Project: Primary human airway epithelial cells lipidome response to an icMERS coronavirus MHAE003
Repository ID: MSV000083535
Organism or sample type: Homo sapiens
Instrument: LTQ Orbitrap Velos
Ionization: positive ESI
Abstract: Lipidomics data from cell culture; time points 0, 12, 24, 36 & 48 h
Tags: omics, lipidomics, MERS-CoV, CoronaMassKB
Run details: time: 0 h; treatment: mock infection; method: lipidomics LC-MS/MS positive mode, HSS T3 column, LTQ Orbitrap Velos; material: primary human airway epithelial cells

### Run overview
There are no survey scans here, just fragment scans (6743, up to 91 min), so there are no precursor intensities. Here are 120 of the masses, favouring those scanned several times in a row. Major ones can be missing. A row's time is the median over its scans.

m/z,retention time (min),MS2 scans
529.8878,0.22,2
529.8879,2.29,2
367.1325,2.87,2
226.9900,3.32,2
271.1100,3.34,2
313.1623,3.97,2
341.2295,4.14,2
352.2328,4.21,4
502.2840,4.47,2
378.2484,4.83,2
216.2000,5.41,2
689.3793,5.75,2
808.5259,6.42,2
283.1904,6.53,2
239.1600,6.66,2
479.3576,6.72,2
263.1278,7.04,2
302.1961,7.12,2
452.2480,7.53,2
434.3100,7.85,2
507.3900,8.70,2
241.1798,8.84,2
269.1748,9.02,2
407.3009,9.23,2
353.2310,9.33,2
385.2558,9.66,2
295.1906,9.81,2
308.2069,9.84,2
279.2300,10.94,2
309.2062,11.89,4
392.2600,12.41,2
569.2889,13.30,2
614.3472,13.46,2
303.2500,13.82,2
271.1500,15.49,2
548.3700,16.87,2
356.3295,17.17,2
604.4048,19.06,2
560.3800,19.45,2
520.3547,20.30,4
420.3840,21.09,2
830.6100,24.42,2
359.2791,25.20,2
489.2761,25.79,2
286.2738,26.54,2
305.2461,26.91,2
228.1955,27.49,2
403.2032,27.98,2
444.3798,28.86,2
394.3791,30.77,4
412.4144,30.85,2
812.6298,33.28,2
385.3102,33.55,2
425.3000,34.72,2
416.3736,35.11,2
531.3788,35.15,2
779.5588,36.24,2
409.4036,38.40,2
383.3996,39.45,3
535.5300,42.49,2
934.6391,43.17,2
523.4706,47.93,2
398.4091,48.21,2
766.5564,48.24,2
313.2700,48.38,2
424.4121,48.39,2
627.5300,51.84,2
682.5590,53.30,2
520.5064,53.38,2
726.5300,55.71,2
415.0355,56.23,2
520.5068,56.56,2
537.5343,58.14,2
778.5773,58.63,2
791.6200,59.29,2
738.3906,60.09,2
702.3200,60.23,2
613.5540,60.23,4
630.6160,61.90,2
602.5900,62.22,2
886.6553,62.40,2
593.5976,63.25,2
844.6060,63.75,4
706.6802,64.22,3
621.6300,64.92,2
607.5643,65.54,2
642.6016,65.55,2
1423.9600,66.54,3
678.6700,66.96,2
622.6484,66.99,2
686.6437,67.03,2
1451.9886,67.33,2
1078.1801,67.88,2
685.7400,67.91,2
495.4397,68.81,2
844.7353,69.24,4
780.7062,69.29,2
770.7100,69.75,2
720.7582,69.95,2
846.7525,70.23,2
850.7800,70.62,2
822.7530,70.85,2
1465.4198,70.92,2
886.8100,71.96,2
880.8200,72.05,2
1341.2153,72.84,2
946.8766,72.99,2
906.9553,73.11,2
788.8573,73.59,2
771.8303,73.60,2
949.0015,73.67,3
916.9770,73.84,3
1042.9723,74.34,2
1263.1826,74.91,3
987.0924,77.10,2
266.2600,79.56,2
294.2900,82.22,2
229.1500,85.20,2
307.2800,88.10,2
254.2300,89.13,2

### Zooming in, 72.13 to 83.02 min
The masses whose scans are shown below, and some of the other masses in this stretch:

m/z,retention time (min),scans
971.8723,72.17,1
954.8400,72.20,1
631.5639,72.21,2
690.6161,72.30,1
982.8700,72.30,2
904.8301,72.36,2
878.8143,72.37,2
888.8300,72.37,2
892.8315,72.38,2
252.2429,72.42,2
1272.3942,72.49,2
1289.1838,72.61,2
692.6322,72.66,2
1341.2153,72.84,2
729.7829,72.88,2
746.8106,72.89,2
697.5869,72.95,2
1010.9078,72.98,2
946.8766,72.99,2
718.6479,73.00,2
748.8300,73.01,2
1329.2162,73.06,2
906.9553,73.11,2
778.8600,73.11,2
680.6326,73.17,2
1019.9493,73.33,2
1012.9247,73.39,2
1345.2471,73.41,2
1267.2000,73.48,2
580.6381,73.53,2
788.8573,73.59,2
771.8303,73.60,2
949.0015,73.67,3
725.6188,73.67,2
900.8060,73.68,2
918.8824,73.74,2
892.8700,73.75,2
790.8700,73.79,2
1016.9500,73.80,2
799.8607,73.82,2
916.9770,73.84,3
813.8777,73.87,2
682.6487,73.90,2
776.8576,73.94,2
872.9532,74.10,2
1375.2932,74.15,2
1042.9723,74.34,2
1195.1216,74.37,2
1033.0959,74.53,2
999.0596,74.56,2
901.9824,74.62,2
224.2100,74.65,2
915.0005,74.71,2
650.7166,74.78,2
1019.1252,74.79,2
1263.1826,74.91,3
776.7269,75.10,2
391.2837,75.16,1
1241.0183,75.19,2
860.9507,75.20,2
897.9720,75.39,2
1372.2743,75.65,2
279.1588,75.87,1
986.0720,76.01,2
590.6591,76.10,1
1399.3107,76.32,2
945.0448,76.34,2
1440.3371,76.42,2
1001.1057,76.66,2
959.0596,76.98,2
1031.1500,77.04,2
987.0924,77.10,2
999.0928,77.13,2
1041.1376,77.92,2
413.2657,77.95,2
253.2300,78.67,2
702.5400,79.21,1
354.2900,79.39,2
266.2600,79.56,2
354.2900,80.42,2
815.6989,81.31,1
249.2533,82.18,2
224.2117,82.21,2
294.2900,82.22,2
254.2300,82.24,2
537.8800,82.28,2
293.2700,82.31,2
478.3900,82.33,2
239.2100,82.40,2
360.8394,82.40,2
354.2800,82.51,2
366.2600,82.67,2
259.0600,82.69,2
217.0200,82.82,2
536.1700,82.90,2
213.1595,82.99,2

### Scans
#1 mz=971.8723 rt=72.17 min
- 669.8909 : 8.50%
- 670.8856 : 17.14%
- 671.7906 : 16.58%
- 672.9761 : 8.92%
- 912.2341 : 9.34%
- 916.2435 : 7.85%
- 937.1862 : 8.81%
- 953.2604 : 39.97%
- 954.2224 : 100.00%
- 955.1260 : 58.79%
Tentative composition C61H115N2O6+. This ion alone may not settle the call. Much of the strong signal is not assigned to this ion.

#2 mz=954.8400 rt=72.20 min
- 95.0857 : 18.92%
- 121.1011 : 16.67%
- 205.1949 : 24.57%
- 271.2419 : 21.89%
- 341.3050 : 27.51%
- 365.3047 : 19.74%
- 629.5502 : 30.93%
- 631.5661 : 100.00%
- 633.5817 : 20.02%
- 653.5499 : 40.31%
Ion C61H112NO6+, likely [M+NH4]+ of C61H108O6; structure open. Likely class: Glycerolipids.
Assigned peaks: m/z 653.5499 C43H73O4+; m/z 633.5817 C41H77O4+; m/z 631.5661 C41H75O4+; m/z 629.5502 C41H73O4+; m/z 365.3047 C23H41O3+; m/z 341.3050 C21H41O3+; m/z 271.2419 C20H31+; m/z 205.1949 C15H25+; m/z 121.1011 C9H13+; m/z 95.0857 C7H11+

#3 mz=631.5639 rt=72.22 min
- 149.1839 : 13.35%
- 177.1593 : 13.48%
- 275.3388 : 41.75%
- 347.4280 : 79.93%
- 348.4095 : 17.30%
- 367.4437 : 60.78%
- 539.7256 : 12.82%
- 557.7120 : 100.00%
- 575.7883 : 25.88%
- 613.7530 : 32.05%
Composition C41H75O4+; not identified further. A better scan would help confirm this.

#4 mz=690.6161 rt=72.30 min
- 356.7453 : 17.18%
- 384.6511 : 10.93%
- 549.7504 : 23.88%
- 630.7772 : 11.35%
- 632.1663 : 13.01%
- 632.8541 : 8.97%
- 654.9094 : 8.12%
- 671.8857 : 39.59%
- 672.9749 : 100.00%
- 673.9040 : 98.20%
Tentative composition C47H80NO2+. A better scan would help confirm this.

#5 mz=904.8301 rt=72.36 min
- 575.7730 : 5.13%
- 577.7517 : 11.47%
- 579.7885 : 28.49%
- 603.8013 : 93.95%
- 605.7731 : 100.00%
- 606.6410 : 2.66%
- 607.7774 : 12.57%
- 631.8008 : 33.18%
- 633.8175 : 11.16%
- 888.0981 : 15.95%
Tentative composition C57H110NO6+.

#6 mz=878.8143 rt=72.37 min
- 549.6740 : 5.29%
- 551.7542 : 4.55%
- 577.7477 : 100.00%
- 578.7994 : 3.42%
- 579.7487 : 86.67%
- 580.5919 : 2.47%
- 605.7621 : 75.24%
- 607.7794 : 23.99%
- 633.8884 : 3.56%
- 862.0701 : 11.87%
Composition C55H108NO6+; not identified further. A better scan would help confirm this.

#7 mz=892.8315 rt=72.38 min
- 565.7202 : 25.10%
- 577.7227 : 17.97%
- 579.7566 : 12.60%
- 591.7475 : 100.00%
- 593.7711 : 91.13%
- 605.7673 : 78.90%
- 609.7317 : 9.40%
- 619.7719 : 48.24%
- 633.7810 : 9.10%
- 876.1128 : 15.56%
Composition C56H110NO6+; not identified further. A better scan would help confirm this.

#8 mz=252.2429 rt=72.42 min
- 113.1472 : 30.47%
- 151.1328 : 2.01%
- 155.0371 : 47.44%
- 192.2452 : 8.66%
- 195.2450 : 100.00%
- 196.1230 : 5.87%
Composition C15H30N3+; not identified further. A better scan would help confirm this. Much of the strong signal is not assigned to this ion.

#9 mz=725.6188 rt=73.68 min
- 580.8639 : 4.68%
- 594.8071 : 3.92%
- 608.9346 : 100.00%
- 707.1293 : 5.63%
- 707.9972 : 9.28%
Composition C49H82NaO2+; not identified further. A better scan would help confirm this.

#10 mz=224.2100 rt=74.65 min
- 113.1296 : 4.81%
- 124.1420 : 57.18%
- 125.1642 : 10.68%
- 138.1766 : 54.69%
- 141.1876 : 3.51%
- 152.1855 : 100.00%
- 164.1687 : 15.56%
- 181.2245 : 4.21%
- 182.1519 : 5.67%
Composition C13H26N3+; not identified further. A better scan would help confirm this. Much of the strong signal is not assigned to this ion.

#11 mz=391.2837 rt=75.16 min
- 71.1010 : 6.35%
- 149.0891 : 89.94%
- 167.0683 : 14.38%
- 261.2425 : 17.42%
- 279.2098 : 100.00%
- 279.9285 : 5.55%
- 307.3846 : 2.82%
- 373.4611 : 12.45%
Composition C24H39O4+; not identified further.
Assigned peaks: m/z 279.2098 C21H27+; m/z 261.2425 C15H33O3+ loss of C9H6O

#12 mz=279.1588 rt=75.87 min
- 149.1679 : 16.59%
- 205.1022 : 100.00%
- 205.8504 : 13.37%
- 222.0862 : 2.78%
Tentative composition C16H23O4+.

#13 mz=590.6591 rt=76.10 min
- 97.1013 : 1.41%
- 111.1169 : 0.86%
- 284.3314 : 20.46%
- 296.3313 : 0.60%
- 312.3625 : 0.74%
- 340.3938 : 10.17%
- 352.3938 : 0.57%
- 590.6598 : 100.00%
Composition C41H84N+; not identified further.
Assigned peaks: m/z 590.6598 precursor; m/z 340.3938 C23H50N+; m/z 284.3314 C19H42N+; m/z 111.1169 C8H15+; m/z 97.1013 C7H13+
Chance of each structure for C41H84N [M]+: [(Z)-docos-13-enyl]-heptadecyl-dimethylazanium, CCCCCCCCC=CCCCCCCCCCCCC[N+](C)(C)CCCCCCCCCCCCCCCCC: 0.20; none of these: 0.80

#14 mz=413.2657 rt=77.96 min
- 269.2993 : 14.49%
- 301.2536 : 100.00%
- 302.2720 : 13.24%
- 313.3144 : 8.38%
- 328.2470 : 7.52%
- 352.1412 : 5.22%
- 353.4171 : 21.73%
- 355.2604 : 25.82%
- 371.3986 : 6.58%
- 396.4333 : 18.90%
Tentative composition C24H38NaO4+. Likely class: Steroids and steroid derivatives.
Assigned peaks: m/z 355.2604 C22H36NaO2+ loss of C2H2O2; m/z 301.2536 C21H33O+ loss of C3H5NaO3
Chance of each structure for C24H38O4 [M+Na]+: 3a,7k-chenodeoxy-cholic-acid, CC(CCC(=O)O)C1CCC2C3C(=O)CC4CC(O)CCC4(C)C3CCC12C: 0.27; 12-Ketolithocholic acid, CC(CCC(=O)O)C1CCC2C3CCC4CC(O)CCC4(C)C3CC(=O)C12C: 0.04; none of these: 0.69

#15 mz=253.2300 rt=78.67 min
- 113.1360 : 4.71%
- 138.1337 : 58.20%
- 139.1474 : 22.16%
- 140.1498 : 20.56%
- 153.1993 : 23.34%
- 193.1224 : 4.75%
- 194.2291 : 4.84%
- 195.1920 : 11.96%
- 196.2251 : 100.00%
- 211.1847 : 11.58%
Losses from the precursor: C3H6 to 211.1847.

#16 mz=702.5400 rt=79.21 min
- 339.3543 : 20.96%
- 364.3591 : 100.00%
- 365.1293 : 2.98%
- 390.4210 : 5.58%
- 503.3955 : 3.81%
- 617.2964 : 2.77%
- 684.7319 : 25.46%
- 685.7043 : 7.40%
Ranked ion formulas (unconfirmed): C39H77NO7P+ 0.32.

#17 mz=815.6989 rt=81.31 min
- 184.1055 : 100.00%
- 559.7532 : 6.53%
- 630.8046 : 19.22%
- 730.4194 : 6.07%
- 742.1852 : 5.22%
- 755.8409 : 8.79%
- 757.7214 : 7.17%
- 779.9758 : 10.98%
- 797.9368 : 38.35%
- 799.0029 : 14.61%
Tentative composition C47H96N2O6P+. A better scan would help confirm this. Much of the strong signal is not assigned to this ion.

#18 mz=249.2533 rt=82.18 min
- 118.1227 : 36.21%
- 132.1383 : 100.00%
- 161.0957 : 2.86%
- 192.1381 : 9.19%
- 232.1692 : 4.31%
Small ions: 132.1383 C7H18NO+, 118.1227 C6H16NO+.

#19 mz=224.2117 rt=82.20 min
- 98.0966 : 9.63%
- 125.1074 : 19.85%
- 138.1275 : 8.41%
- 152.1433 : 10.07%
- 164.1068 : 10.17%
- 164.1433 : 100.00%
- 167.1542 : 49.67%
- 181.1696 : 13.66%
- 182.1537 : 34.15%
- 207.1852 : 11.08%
Ion C13H26N3+, likely [M+H]+ of C13H25N3; structure open.
Assigned peaks: m/z 207.1852 C13H23N2+ loss of NH3; m/z 181.1696 C11H21N2+ loss of C2H5N; m/z 167.1542 C10H19N2+ loss of C3H7N; m/z 164.1433 C11H18N+ loss of C2H8N2; m/z 152.1433 C10H18N+ loss of C3H8N2; m/z 138.1275 C9H16N+ loss of C4H10N2; m/z 125.1074 C7H13N2+ loss of C6H13N; m/z 98.0966 C6H12N+ loss of C7H14N2
Chance of each structure for C13H25N3 [M+H]+: CC(C)C1N2CC3(C)CN1CC(C)(C2)C3N: 0.11; none of these: 0.89

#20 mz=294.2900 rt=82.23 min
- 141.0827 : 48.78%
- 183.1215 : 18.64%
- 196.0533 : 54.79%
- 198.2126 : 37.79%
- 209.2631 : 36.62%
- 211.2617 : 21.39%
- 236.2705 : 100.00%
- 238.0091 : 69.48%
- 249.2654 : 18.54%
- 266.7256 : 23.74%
Composition C18H36N3+; not identified further. A better scan would help confirm this. Much of the strong signal is not assigned to this ion.

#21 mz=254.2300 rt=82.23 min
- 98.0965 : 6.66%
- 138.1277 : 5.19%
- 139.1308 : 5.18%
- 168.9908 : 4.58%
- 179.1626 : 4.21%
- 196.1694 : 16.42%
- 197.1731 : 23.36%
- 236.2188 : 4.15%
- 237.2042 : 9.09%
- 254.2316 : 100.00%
Tentative composition C15H29N2O+. The selected precursor is its M+1 isotope peak.

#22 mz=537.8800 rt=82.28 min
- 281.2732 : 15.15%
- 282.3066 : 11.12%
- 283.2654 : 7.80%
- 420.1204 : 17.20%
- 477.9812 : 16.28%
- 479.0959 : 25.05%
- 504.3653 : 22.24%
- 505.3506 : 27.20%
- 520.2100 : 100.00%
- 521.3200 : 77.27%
Likely inorganic or metal-containing ion. A better scan would help confirm this.

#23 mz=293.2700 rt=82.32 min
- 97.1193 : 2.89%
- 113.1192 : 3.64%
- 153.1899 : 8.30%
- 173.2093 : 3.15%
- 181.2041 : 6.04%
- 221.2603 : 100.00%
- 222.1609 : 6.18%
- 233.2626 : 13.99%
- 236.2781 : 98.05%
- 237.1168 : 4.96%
Composition C17H33N4+; not identified further. A better scan would help confirm this. Much of the strong signal is not assigned to this ion.

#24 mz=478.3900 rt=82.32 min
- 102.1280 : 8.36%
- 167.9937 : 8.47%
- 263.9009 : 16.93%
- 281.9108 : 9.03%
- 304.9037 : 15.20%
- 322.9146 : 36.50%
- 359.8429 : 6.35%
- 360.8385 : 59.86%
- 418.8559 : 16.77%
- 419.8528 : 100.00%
Small ions: 102.1280 C6H16N+.

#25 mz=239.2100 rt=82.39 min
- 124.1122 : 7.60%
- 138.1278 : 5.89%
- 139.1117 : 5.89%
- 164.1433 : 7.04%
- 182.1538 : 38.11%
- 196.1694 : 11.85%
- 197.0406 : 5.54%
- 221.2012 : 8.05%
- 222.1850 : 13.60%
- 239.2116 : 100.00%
Ion C14H27N2O+, likely [M+H]+ of C14H26N2O; structure open.
Assigned peaks: m/z 239.2116 precursor; m/z 222.1850 C14H24NO+ loss of NH3; m/z 221.2012 C14H25N2+ loss of H2O; m/z 196.1694 C12H22NO+ loss of C2H5N; m/z 182.1538 C11H20NO+ loss of C3H7N; m/z 164.1433 C11H18N+ loss of C3H9NO; m/z 139.1117 C9H15O+ loss of C5H12N2; m/z 138.1278 C9H16N+ loss of C5H11NO; m/z 124.1122 C8H14N+ loss of C6H13NO

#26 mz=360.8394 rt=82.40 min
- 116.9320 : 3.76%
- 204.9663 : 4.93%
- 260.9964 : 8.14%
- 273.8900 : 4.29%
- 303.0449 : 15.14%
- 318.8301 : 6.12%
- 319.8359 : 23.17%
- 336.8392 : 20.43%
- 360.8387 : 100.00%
Likely inorganic or metal-containing ion.

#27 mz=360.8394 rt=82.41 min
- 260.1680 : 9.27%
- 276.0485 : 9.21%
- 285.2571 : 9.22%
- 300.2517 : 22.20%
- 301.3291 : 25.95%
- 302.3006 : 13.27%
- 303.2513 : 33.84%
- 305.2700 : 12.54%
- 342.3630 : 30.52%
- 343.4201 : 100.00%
Likely inorganic or metal-containing ion. A better scan would help confirm this.

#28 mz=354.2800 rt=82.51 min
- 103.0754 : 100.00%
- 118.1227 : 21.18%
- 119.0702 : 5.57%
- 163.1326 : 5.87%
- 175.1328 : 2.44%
Small ions: 163.1326 C8H19O3+, 119.0702 C5H11O3+, 118.1227 C6H16NO+.

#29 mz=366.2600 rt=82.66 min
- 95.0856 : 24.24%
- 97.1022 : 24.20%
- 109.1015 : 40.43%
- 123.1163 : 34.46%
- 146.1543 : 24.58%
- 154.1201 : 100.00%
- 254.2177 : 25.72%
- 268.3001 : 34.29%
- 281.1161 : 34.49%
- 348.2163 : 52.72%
Small ions: 146.1543 C8H20NO+, 123.1163 C9H15+, 109.1015 C8H13+, 95.0856 C7H11+.

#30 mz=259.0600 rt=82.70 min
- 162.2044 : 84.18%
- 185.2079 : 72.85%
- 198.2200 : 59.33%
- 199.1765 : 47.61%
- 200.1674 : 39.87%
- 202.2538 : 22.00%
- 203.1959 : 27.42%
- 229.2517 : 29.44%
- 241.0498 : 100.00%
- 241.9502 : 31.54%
Tentative composition C14H11O5+. Much of the strong signal is not assigned to this ion.

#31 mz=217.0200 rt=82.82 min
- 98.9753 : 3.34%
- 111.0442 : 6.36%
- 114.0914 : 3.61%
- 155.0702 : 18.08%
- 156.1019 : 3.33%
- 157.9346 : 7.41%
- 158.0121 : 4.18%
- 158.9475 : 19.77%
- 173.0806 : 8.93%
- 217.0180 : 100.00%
No confident match or formula.

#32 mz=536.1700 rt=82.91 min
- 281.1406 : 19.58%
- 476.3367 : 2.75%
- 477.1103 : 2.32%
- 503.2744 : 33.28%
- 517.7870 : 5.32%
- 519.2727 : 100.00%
Likely siloxane background ion. A better scan would help confirm this.

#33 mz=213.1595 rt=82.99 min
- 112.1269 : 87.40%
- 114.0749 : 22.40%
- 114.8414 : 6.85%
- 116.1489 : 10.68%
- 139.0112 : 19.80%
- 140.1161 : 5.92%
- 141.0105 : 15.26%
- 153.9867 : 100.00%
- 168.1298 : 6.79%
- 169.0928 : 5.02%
Composition C11H21N2O2+; not identified further. A better scan would help confirm this. Much of the strong signal is not assigned to this ion.

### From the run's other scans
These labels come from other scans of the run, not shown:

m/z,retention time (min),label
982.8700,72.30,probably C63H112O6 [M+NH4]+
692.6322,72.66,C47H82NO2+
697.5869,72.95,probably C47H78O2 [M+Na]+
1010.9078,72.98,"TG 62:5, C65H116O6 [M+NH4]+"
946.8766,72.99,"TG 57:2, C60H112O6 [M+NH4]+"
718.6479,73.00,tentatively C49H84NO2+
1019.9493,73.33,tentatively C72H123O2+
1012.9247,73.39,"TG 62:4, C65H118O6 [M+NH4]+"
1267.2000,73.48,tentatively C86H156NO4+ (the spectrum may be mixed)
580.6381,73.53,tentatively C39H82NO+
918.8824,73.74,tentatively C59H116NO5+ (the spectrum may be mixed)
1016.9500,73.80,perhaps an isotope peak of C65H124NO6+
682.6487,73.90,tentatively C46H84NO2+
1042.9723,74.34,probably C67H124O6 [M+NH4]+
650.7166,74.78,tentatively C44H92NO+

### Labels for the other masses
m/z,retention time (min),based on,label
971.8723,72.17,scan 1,tentatively C61H115N2O6+ (the spectrum may be mixed)
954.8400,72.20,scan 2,probably C61H108O6 [M+NH4]+
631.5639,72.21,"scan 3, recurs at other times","probably C41H75O4+ (perhaps background, or a peak's tail)"
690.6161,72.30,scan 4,tentatively C47H80NO2+
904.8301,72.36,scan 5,tentatively C57H110NO6+
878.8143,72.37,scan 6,probably C55H108NO6+
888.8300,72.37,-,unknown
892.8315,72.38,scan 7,probably C56H110NO6+
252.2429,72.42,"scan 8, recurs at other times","probably C15H30N3+ (the spectrum may be mixed) (perhaps background, or a peak's tail)"
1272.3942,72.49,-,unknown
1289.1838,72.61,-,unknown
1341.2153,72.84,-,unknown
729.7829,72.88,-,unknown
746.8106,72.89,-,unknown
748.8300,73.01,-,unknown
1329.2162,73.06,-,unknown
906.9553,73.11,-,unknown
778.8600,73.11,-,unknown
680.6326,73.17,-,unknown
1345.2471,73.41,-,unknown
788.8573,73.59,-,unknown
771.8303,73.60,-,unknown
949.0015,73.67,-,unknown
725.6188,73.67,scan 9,probably C49H82NaO2+
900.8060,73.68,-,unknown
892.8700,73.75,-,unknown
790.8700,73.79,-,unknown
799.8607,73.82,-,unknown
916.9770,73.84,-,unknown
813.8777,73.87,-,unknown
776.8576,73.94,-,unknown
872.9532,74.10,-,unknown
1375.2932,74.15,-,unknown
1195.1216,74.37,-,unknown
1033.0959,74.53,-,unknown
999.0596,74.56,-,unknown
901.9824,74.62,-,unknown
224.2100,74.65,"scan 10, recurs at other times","probably C13H26N3+ (the spectrum may be mixed) (perhaps background, or a peak's tail)"
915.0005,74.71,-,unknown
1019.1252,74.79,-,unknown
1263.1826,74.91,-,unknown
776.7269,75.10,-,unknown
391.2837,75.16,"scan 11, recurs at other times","C24H39O4+ (perhaps background, or a peak's tail)"
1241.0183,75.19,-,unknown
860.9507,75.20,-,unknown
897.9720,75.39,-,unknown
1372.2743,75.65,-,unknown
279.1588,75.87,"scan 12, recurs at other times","tentatively C16H23O4+ (perhaps background, or a peak's tail)"
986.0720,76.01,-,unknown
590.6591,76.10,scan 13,C41H84N+
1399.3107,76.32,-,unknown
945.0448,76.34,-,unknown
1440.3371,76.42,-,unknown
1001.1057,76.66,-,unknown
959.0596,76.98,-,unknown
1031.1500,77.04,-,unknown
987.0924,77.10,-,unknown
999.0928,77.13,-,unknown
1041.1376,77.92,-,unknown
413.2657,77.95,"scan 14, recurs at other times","tentatively C24H38NaO4+ (perhaps background, or a peak's tail)"
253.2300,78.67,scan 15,unknown
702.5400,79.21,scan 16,unknown
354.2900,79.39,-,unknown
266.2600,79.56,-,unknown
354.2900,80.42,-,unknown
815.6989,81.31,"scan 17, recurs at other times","tentatively C47H96N2O6P+ (the spectrum may be mixed) (perhaps background, or a peak's tail)"
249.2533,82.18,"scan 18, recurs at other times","unknown (perhaps background, or a peak's tail)"
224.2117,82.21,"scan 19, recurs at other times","probably C13H25N3 [M+H]+ (perhaps background, or a peak's tail)"
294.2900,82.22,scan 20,probably C18H36N3+ (the spectrum may be mixed)
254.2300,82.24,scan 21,perhaps an isotope peak of C15H29N2O+
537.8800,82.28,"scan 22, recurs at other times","probably an inorganic or metal-containing ion (perhaps background, or a peak's tail)"
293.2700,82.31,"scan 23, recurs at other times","probably C17H33N4+ (the spectrum may be mixed) (perhaps background, or a peak's tail)"
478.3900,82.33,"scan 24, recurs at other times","unknown (perhaps background, or a peak's tail)"
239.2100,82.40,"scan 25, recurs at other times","probably C14H26N2O [M+H]+ (perhaps background, or a peak's tail)"
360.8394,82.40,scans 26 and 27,probably an inorganic or metal-containing ion
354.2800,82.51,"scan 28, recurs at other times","unknown (perhaps background, or a peak's tail)"
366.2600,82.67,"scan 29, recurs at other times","unknown (perhaps background, or a peak's tail)"
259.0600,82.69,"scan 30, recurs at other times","tentatively C14H11O5+ (the spectrum may be mixed) (perhaps background, or a peak's tail)"
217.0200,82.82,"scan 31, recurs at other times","unknown (perhaps background, or a peak's tail)"
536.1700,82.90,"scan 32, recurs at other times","probably a siloxane background ion (perhaps background, or a peak's tail)"
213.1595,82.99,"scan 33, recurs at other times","probably C11H21N2O2+ (the spectrum may be mixed) (perhaps background, or a peak's tail)"